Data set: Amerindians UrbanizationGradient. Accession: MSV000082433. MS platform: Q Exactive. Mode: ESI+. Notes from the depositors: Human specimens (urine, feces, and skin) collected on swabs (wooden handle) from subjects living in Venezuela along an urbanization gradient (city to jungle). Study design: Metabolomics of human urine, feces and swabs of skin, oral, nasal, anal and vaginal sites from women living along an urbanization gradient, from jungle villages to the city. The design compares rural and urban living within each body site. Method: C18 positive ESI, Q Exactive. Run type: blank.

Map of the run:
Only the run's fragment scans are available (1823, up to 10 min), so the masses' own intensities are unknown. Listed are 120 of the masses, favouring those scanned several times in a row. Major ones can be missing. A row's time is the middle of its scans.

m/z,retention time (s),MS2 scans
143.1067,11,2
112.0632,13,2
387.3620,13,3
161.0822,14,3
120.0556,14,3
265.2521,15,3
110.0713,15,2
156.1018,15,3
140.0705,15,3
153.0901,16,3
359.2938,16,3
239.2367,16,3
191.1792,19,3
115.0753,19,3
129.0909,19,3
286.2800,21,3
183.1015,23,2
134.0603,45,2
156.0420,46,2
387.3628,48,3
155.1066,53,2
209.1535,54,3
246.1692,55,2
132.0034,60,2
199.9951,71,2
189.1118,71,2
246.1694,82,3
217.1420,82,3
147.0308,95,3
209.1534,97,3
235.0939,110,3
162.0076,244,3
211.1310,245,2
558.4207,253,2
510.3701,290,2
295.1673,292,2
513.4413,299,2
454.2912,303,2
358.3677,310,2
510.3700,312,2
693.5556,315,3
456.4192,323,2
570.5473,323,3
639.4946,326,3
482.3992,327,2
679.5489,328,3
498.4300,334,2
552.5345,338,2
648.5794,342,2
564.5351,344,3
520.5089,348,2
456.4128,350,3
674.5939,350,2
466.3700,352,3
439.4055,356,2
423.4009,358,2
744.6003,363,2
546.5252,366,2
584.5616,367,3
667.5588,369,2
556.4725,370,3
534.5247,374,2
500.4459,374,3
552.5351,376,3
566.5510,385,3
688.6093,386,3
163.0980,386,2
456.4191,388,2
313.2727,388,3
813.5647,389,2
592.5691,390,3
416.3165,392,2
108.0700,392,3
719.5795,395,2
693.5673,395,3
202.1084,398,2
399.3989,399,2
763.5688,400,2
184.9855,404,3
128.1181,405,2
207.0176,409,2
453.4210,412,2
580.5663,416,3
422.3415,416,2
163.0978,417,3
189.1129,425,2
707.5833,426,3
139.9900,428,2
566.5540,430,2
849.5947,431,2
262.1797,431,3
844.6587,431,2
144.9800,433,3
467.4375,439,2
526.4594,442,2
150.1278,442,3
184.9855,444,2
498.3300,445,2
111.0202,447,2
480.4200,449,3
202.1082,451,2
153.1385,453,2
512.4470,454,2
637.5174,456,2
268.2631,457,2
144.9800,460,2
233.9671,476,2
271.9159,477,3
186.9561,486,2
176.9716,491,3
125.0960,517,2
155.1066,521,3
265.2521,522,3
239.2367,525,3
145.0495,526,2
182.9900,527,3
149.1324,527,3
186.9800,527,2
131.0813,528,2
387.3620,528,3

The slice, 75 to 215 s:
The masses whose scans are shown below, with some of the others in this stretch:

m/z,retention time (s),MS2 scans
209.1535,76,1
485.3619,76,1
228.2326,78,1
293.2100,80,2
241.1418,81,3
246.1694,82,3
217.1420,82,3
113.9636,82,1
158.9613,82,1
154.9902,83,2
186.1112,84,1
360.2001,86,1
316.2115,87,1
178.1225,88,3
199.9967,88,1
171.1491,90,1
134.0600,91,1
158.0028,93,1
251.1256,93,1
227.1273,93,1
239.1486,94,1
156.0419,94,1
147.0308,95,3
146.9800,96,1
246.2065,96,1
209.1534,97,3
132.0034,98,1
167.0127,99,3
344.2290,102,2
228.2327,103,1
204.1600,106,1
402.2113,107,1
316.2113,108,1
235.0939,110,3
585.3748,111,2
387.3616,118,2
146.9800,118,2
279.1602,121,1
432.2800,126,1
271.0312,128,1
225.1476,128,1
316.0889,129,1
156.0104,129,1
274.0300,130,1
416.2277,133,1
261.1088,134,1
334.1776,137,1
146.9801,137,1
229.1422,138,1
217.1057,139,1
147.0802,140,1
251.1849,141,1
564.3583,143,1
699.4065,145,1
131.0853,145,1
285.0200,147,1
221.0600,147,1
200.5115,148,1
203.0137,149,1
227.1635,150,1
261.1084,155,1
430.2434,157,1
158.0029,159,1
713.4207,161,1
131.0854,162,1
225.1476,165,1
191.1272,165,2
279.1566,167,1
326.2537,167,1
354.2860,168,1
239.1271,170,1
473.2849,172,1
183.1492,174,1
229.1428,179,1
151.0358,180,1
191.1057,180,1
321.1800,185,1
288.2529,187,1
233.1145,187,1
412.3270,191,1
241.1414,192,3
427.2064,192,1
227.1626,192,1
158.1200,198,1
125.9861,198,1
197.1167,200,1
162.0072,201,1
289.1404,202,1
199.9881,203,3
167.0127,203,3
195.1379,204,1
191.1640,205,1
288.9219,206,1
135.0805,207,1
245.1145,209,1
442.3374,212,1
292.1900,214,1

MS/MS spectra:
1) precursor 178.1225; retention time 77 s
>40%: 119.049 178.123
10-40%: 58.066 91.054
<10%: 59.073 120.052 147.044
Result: Composition C11H16NO+; not identified further. May be an in-source fragment. (p = 1.00).
Assigned peaks:
178.123 = C11H16NO+ precursor
119.049 = C8H7O+ loss of C3H9N
91.054 = C7H7+ loss of C4H9NO
58.066 = C3H8N+ loss of C8H8O

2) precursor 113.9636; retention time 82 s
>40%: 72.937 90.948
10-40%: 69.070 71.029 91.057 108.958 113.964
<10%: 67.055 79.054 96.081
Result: Probably not a sample metabolite as such: iron adduct ion, FeC2H4NO+. (p = 0.97)

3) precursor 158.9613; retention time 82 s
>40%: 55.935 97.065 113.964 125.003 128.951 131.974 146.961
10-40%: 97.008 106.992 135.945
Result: Likely salt cluster ion. (p = 0.80)

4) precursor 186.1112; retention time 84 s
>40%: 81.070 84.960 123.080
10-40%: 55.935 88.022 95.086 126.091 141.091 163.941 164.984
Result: Best ion formula, uncertain: C9H16NO3+. (p = 0.69).
Assigned peaks:
141.091 = C8H13O2+ loss of CH3NO
126.091 = C7H12NO+ loss of C2H4O2
123.080 = C8H11O+ loss of CH5NO2
95.086 = C7H11+ loss of C2H5NO3
81.070 = C6H9+ loss of C3H7NO3

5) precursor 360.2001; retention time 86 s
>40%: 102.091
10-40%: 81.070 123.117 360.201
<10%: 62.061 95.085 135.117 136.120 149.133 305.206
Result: C17H30NO7+; most likely C17H29NO7 as [M+H]+. No structure assigned. (p = 0.90).
Assigned peaks:
360.201 = C17H30NO7+ precursor
149.133 = C11H17+
123.117 = C9H15+
102.091 = C5H12NO+
95.085 = C7H11+
81.070 = C6H9+
Candidates for C17H29NO7 [M+H]+, with the chance of each:
CC1(C)CC(OC(=O)CC(CC(=O)O)C(=O)O)CC(C)(C)N1CCO (in silico), p=0.13
none of these, p=0.87

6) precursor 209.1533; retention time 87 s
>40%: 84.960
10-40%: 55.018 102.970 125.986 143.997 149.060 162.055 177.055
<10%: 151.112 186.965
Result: Best ion formula, uncertain: C13H21O2+. Much of the strong signal is not assigned to this ion.

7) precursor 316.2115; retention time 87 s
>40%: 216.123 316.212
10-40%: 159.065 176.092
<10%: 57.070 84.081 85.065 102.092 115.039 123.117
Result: [M+H]+ of C16H29NO5; best candidate, uncertain: COC(=O)CCC(=O)OCCN1C(C)(C)CC(O)CC1(C)C. (p = 0.65).
Assigned peaks:
316.212 = C16H30NO5+ precursor
216.123 = C10H18NO4+ loss of C6H12O
176.092 = C7H14NO4+ loss of C9H16O
159.065 = C7H11O4+ loss of C9H19NO
123.117 = C9H15+ loss of C7H15NO5
115.039 = C5H7O3+
102.092 = C5H12NO+
85.065 = C5H9O+
84.081 = C5H10N+
57.070 = C4H9+
Candidates for C16H29NO5 [M+H]+, with the chance of each:
COC(=O)CCC(=O)OCCN1C(C)(C)CC(O)CC1(C)C, p=0.65
C=C(CC(=O)OC)OOCCN1C(C)(C)CC(O)CC1(C)C, p=0.06
COC(=O)CCC(=O)OCCN1C(C)(C)CCC(O)C1(C)C, p=0.03
none of these, p=0.26

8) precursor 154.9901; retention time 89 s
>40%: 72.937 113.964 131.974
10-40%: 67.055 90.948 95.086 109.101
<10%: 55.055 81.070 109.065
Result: Probably not a sample metabolite as such: iron adduct ion, FeC4H7N2O+. (p = 0.95)

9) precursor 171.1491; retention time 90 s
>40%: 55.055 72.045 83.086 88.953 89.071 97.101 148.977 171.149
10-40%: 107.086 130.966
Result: C9H19N2O+; most likely C9H18N2O as [M+H]+. No structure assigned. (p = 0.87).
Assigned peaks:
171.149 = C9H19N2O+ precursor
107.086 = C8H11+
97.101 = C7H13+ loss of C2H6N2O
89.071 = C3H9N2O+ loss of C6H10
83.086 = C6H11+ loss of C3H8N2O
72.045 = C3H6NO+ loss of C6H13N
55.055 = C4H7+ loss of C5H12N2O
Candidates for C9H18N2O [M+H]+, with the chance of each:
3-Cyclohexyl-1,1-dimethylurea, CN(C)C(=O)NC1CCCCC1, p=0.11
none of these, p=0.89

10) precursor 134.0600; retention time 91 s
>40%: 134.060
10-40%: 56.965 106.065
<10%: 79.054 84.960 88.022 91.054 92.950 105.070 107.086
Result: Composition C8H8NO+; not identified further.

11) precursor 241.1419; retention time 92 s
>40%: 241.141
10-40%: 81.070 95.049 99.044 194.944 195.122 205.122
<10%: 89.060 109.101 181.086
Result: Neutral losses: C5H8O4 to 109.101. By mass alone: 109.101 C8H13+, 89.060 C4H9O2+, 81.070 C6H9+. Often a marker: 89.060 (polyethylene glycol unit); isomers are possible.

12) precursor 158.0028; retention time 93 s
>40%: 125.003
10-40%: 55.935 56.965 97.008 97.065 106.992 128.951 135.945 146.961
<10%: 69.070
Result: Unassigned.

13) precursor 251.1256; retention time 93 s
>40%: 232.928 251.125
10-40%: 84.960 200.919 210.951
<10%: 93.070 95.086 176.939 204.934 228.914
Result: Best ion formula, uncertain: C12H20NaO4+. This ion alone may not settle the call.

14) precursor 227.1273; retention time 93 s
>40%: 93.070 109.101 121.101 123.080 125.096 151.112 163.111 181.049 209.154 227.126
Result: C12H19O4+; most likely C12H18O4 as [M+H]+. No structure assigned. (p = 0.85).
Assigned peaks:
227.126 = C12H19O4+ precursor
163.111 = C11H15O+ loss of CH2O2 + H2O
151.112 = C10H15O+ loss of C2H4O3
125.096 = C8H13O+ loss of C4H6O3
123.080 = C8H11O+ loss of C4H8O3
121.101 = C9H13+ loss of C3H6O4
109.101 = C8H13+ loss of C4H6O4
93.070 = C7H9+ loss of C5H10O4

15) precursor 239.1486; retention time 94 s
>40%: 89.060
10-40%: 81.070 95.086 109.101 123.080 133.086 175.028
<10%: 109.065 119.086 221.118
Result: [M+H]+ of C10H22O6; best candidate, uncertain: pentaethylene glycol, OCCOCCOCCOCCOCCO. This scan alone may not settle the call. (p = 0.50).
Assigned peaks:
133.086 = C6H13O3+ loss of C4H10O3
123.080 = C8H11O+
119.086 = C9H11+
109.101 = C8H13+
109.065 = C7H9O+
95.086 = C7H11+
89.060 = C4H9O2+ loss of C6H14O4
81.070 = C6H9+
Candidates for C10H22O6 [M+H]+, with the chance of each:
pentaethylene glycol, OCCOCCOCCOCCOCCO, p=0.50
2-[1-[1-[1-(2-hydroxyethoxy)ethoxy]ethoxy]ethoxy]ethanol, CC(OCCO)OC(C)OC(C)OCCO, p=0.08
none of these, p=0.42

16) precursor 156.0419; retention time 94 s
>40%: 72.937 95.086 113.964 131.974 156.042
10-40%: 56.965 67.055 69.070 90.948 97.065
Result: Composition C8H7NNaO+; not identified further. This ion alone may not settle the call. Much of the strong signal is not assigned to this ion.

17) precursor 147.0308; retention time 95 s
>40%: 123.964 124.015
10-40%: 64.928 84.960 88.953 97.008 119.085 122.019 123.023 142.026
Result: Unassigned.

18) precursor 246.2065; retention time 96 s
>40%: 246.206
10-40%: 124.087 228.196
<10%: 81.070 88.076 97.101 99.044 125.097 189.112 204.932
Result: Best ion formula, uncertain: C13H28NO3+. (p = 0.87).
Assigned peaks:
246.206 = C13H28NO3+ precursor
228.196 = C13H26NO2+ loss of H2O
125.097 = C8H13O+
99.044 = C5H7O2+
97.101 = C7H13+ loss of C6H15NO3
88.076 = C4H10NO+ loss of C9H18O2
81.070 = C6H9+

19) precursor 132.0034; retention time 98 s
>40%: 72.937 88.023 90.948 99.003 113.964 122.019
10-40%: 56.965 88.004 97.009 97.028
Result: Unassigned.

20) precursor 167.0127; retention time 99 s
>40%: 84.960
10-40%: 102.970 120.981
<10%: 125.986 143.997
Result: Probably not a sample metabolite as such: calcium adduct ion, CaC5H7N2O2+. (p = 0.89)

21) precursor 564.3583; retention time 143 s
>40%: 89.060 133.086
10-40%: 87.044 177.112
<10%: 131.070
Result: [M+NH4]+ of dodecaethylene glycol (C24H50O13); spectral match. OCCOCCOCCOCCOCCOCCOCCOCCOCCOCCOCCOCCO. Belongs to Organooxygen compounds.
Assigned peaks:
177.112 = C8H17O4+ (*CCOCCOCCOCCO)
133.086 = C6H13O3+ (*CCOCCOCCO)
131.070 = C6H11O3+
89.060 = C4H9O2+ (*CCOCCO)
87.044 = C4H7O2+

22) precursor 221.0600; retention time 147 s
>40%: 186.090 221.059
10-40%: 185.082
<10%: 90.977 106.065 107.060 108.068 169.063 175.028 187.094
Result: C10H10ClN4+; most likely C10H9ClN4 as [M+H]+. No structure assigned. (p = 0.97).
Assigned peaks:
221.059 = C10H10ClN4+ precursor
186.090 = C10H10N4+•
185.082 = C10H9N4+ loss of HCl
Candidates for C10H9ClN4 [M+H]+, with the chance of each:
4-N-(6-chloropyridazin-3-yl)benzene-1,4-diamine, Nc1ccc(Nc2ccc(Cl)nn2)cc1, p=0.16
4-N-(5-chloropyrimidin-2-yl)benzene-1,4-diamine, Nc1ccc(Nc2ncc(Cl)cn2)cc1, p=0.04
Nc1ccc(Nc2nccc(Cl)n2)cc1 (in silico), p=0.03
none of these, p=0.77

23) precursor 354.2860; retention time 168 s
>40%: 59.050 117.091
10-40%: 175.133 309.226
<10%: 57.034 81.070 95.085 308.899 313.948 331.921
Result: C17H40NO6+; most likely C17H36O6 as [M+NH4]+. No structure assigned. (p = 0.97). Likely class: Organooxygen compounds.
Assigned peaks:
309.226 = C15H33O6+ loss of C2H7N
175.133 = C9H19O3+
117.091 = C6H13O2+
81.070 = C6H9+
59.050 = C3H7O+
57.034 = C3H5O+
Candidates for C17H36O6 [M+NH4]+, with the chance of each:
CCOCC(C)OCC(C)OCC(C)OCC(C)OCC(C)O, p=0.46
CCOC(C)COC(C)COC(C)COC(C)COC(C)CO, p=0.29
none of these, p=0.25

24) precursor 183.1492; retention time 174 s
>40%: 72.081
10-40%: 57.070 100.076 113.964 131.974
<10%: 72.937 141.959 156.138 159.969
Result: Composition C10H19N2O+; not identified further. (p = 1.00).
Assigned peaks:
156.138 = C9H18NO+ loss of HCN
100.076 = C5H10NO+ loss of C5H9N
72.081 = C4H10N+ loss of C6H9NO
57.070 = C4H9+ loss of C6H10N2O

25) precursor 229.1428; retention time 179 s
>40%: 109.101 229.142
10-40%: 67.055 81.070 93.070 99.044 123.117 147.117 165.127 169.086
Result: C12H21O4+; most likely C12H20O4 as [M+H]+. No structure assigned. (p = 0.97).
Assigned peaks:
229.142 = C12H21O4+ precursor
169.086 = C9H13O3+ loss of C3H8O
165.127 = C11H17O+ loss of CH2O2 + H2O
147.117 = C11H15+
123.117 = C9H15+ loss of C3H6O4
109.101 = C8H13+ loss of C4H8O4
99.044 = C5H7O2+ loss of C7H14O2
93.070 = C7H9+ loss of C5H12O4
81.070 = C6H9+ loss of C6H12O4
67.055 = C5H7+ loss of C7H14O4
Candidates for C12H20O4 [M+H]+, with the chance of each:
3-(5,6-dihydroxyheptyl)-4-methyl-2H-furan-5-one, CC1=C(CCCCC(O)C(C)O)COC1=O, p=0.16
CC=CC(O)CC1OC(=O)C(C)C(O)C1C, p=0.05
CC1CCCCCC(O)C(O)C=CC(=O)O1, p=0.05
10-hydroxy-12-methyloxacyclododecane-2,5-dione, CC1CC(O)CCCCC(=O)CCC(=O)O1, p=0.04
none of these, p=0.70

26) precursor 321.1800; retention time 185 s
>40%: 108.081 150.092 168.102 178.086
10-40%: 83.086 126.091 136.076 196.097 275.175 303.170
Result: C17H25N2O4+; most likely C17H24N2O4 as [M+H]+. No structure assigned. (p = 0.91).
Assigned peaks:
303.170 = C17H23N2O3+ loss of H2O
275.175 = C16H23N2O2+ loss of CH2O2
196.097 = C10H14NO3+ loss of C7H11NO
178.086 = C10H12NO2+ loss of C7H13NO2
168.102 = C9H14NO2+ loss of C8H11NO2
150.092 = C9H12NO+ loss of C8H13NO3
136.076 = C8H10NO+ loss of C9H15NO3
126.091 = C7H12NO+ loss of C10H13NO3
108.081 = C7H10N+
83.086 = C6H11+

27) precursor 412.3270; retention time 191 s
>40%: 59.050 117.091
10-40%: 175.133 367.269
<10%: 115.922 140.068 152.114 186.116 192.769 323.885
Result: C20H46NO7+; most likely C20H42O7 as [M+NH4]+. No structure assigned. (p = 0.95).
Assigned peaks:
367.269 = C18H39O7+ loss of C2H7N
175.133 = C9H19O3+
117.091 = C6H13O2+
59.050 = C3H7O+
Candidates for C20H42O7 [M+NH4]+, with the chance of each:
CCOC(C)COC(C)COC(C)COC(C)COC(C)COC(C)CO, p=0.46
CCOCC(C)OCC(C)OCC(C)OCC(C)OCC(C)OCC(C)O, p=0.27
none of these, p=0.27

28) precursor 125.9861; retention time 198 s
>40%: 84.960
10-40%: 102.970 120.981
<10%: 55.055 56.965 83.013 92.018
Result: Probably not a sample metabolite as such: calcium adduct ion, CaC3H4NO2+. (p = 0.65)

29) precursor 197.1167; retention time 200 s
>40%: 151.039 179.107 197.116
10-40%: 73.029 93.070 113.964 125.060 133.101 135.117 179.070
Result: Best ion formula, uncertain: C11H17O3+. (p = 0.83).
Assigned peaks:
197.116 = C11H17O3+ precursor
179.107 = C11H15O2+ loss of H2O
135.117 = C10H15+ loss of CH2O3
133.101 = C10H13+ loss of CH2O2 + H2O
125.060 = C7H9O2+ loss of C4H8O
93.070 = C7H9+ loss of C4H8O3
73.029 = C3H5O2+ loss of C8H12O
Candidates for C11H16O3 [M+H]+, with the chance of each:
Loliolide, CC1(C)CC(O)CC2(C)OC(=O)C=C12, p=0.11
none of these, p=0.89

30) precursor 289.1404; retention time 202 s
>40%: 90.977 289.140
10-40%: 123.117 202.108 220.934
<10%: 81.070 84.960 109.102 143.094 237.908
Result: By mass alone: 123.117 C9H15+, 109.102 C8H13+, 81.070 C6H9+.

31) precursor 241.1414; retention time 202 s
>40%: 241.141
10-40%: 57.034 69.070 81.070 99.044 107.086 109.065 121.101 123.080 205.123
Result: By mass alone: 69.070 C5H9+, 57.034 C3H5O+.

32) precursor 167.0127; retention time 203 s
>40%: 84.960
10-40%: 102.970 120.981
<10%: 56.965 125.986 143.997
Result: Likely inorganic or metal-containing ion. (p = 0.80)

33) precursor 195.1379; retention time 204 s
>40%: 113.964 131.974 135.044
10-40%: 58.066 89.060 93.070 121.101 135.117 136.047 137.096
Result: C12H19O2+; most likely C12H18O2 as [M+H]+. No structure assigned. Much of the strong signal is not assigned to this ion.

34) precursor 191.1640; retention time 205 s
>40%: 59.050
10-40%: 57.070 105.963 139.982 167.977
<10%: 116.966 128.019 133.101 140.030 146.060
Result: C10H23O3+; most likely C10H22O3 as [M+H]+. No structure assigned. (p = 0.98). Likely class: Organooxygen compounds.
Assigned peaks:
59.050 = C3H7O+ loss of C7H16O2
57.070 = C4H9+ loss of C6H14O3
Candidates for C10H22O3 [M+H]+, with the chance of each:
1-(1-butoxypropan-2-yloxy)propan-2-ol, CCCCOCC(C)OCC(C)O, p=0.21
3-(3-butoxypropoxy)propan-1-ol, CCCCOCCCOCCCO (in silico), p=0.05
2-(2-butoxypropoxy)propan-1-ol, CCCCOC(C)COC(C)CO, p=0.04
none of these, p=0.70

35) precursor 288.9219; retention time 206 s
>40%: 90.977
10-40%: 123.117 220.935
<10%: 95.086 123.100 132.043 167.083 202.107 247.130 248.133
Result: Likely inorganic or metal-containing ion. (p = 0.80)

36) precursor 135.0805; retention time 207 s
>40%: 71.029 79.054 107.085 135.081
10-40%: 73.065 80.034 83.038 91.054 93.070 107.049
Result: Composition C9H11O+; not identified further. (p = 0.98).
Assigned peaks:
135.081 = C9H11O+ precursor
107.085 = C8H11+ loss of CO
107.049 = C7H7O+ loss of C2H4
93.070 = C7H9+ loss of C2H2O
91.054 = C7H7+ loss of C2H4O
79.054 = C6H7+ loss of C3H4O
Candidates for C9H10O [M+H]+, with the chance of each:
Cinnamic alcohol, OCC=Cc1ccccc1, p=0.09
2-Phenylpropanal, CC(C=O)c1ccccc1, p=0.05
none of these, p=0.86

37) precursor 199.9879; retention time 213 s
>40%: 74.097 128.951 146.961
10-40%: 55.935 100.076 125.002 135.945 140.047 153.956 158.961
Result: Likely inorganic or metal-containing ion. (p = 0.80)

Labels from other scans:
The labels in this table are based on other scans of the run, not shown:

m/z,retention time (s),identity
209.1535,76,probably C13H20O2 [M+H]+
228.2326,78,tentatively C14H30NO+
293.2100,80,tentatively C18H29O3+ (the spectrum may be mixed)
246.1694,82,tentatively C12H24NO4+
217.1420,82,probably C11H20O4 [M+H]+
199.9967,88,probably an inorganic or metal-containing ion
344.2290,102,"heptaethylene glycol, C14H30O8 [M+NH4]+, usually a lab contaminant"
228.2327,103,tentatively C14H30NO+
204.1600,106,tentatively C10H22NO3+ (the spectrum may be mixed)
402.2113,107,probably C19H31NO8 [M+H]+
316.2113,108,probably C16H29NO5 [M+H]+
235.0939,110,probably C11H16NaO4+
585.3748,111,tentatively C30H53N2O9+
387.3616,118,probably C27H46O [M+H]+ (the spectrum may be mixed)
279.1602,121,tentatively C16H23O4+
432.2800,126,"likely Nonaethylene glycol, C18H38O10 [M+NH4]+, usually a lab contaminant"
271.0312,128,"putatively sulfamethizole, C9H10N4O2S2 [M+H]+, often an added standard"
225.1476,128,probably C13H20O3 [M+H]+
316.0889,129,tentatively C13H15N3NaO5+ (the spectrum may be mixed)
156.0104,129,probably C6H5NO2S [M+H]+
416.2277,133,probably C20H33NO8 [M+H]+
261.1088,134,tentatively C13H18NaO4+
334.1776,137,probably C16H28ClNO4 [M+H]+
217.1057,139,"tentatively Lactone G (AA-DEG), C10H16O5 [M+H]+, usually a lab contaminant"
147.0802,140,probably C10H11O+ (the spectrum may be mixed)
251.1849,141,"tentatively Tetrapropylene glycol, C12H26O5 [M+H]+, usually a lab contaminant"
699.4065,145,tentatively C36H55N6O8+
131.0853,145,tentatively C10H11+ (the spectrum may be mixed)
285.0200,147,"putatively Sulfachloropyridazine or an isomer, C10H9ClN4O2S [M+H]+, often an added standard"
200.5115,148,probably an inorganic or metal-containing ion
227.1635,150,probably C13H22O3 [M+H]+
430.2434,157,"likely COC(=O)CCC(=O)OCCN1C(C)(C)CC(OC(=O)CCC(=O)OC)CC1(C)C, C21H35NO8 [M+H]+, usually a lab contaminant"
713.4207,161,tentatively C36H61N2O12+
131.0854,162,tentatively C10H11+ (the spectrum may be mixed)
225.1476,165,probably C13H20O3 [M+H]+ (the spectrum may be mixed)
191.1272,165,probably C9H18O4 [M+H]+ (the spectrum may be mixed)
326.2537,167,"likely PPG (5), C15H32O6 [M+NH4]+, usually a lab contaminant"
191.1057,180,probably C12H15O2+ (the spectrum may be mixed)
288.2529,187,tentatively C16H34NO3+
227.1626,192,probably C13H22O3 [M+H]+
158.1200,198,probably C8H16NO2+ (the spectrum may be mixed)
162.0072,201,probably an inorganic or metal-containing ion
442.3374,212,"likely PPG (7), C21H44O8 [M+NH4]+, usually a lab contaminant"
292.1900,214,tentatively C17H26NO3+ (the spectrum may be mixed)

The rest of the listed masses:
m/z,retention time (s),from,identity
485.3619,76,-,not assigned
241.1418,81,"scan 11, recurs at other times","not assigned (perhaps background, or a peak's tail)"
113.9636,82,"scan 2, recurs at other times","probably an iron adduct ion (perhaps background, or a peak's tail)"
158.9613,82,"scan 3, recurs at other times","probably a salt cluster ion (perhaps background, or a peak's tail)"
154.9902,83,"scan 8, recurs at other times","probably an iron adduct ion (perhaps background, or a peak's tail)"
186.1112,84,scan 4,tentatively C9H16NO3+
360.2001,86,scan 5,probably C17H29NO7 [M+H]+
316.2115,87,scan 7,"tentatively COC(=O)CCC(=O)OCCN1C(C)(C)CC(O)CC1(C)C, C16H29NO5 [M+H]+, usually a lab contaminant"
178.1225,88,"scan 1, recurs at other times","C11H16NO+ (perhaps background, or a peak's tail)"
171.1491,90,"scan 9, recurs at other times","probably C9H18N2O [M+H]+ (perhaps background, or a peak's tail)"
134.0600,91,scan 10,probably C8H8NO+
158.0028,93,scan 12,not assigned
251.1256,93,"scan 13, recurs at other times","tentatively C12H20NaO4+ (perhaps background, or a peak's tail)"
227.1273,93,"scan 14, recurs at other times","probably C12H18O4 [M+H]+ (perhaps background, or a peak's tail)"
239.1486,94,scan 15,"tentatively pentaethylene glycol, C10H22O6 [M+H]+, usually a lab contaminant"
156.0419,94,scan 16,probably C8H7NNaO+ (the spectrum may be mixed)
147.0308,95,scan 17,not assigned
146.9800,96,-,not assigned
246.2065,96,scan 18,tentatively C13H28NO3+
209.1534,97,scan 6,tentatively C13H21O2+ (the spectrum may be mixed)
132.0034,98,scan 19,not assigned
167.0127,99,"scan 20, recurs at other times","probably a calcium adduct ion (perhaps background, or a peak's tail)"
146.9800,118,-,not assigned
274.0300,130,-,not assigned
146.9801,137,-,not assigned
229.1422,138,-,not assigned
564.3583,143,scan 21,"putatively dodecaethylene glycol, C24H50O13 [M+NH4]+, usually a lab contaminant"
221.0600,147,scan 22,probably C10H9ClN4 [M+H]+
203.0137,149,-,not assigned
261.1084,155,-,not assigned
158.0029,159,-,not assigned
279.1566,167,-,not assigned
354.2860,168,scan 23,probably C17H36O6 [M+NH4]+
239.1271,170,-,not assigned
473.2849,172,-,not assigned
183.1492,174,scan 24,C10H19N2O+
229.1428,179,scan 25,probably C12H20O4 [M+H]+
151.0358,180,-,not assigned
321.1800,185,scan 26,probably C17H24N2O4 [M+H]+
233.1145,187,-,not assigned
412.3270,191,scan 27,probably C20H42O7 [M+NH4]+
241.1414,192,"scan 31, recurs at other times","not assigned (perhaps background, or a peak's tail)"
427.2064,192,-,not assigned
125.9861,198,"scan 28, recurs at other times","probably a calcium adduct ion (perhaps background, or a peak's tail)"
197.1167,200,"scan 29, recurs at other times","tentatively C11H17O3+ (perhaps background, or a peak's tail)"
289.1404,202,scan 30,not assigned
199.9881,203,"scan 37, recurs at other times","probably an inorganic or metal-containing ion (perhaps background, or a peak's tail)"
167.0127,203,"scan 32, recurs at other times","probably an inorganic or metal-containing ion (perhaps background, or a peak's tail)"
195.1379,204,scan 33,probably C12H18O2 [M+H]+ (the spectrum may be mixed)
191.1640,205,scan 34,probably C10H22O3 [M+H]+
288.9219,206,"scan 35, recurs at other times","probably an inorganic or metal-containing ion (perhaps background, or a peak's tail)"
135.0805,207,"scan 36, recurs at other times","C9H11O+ (perhaps background, or a peak's tail)"
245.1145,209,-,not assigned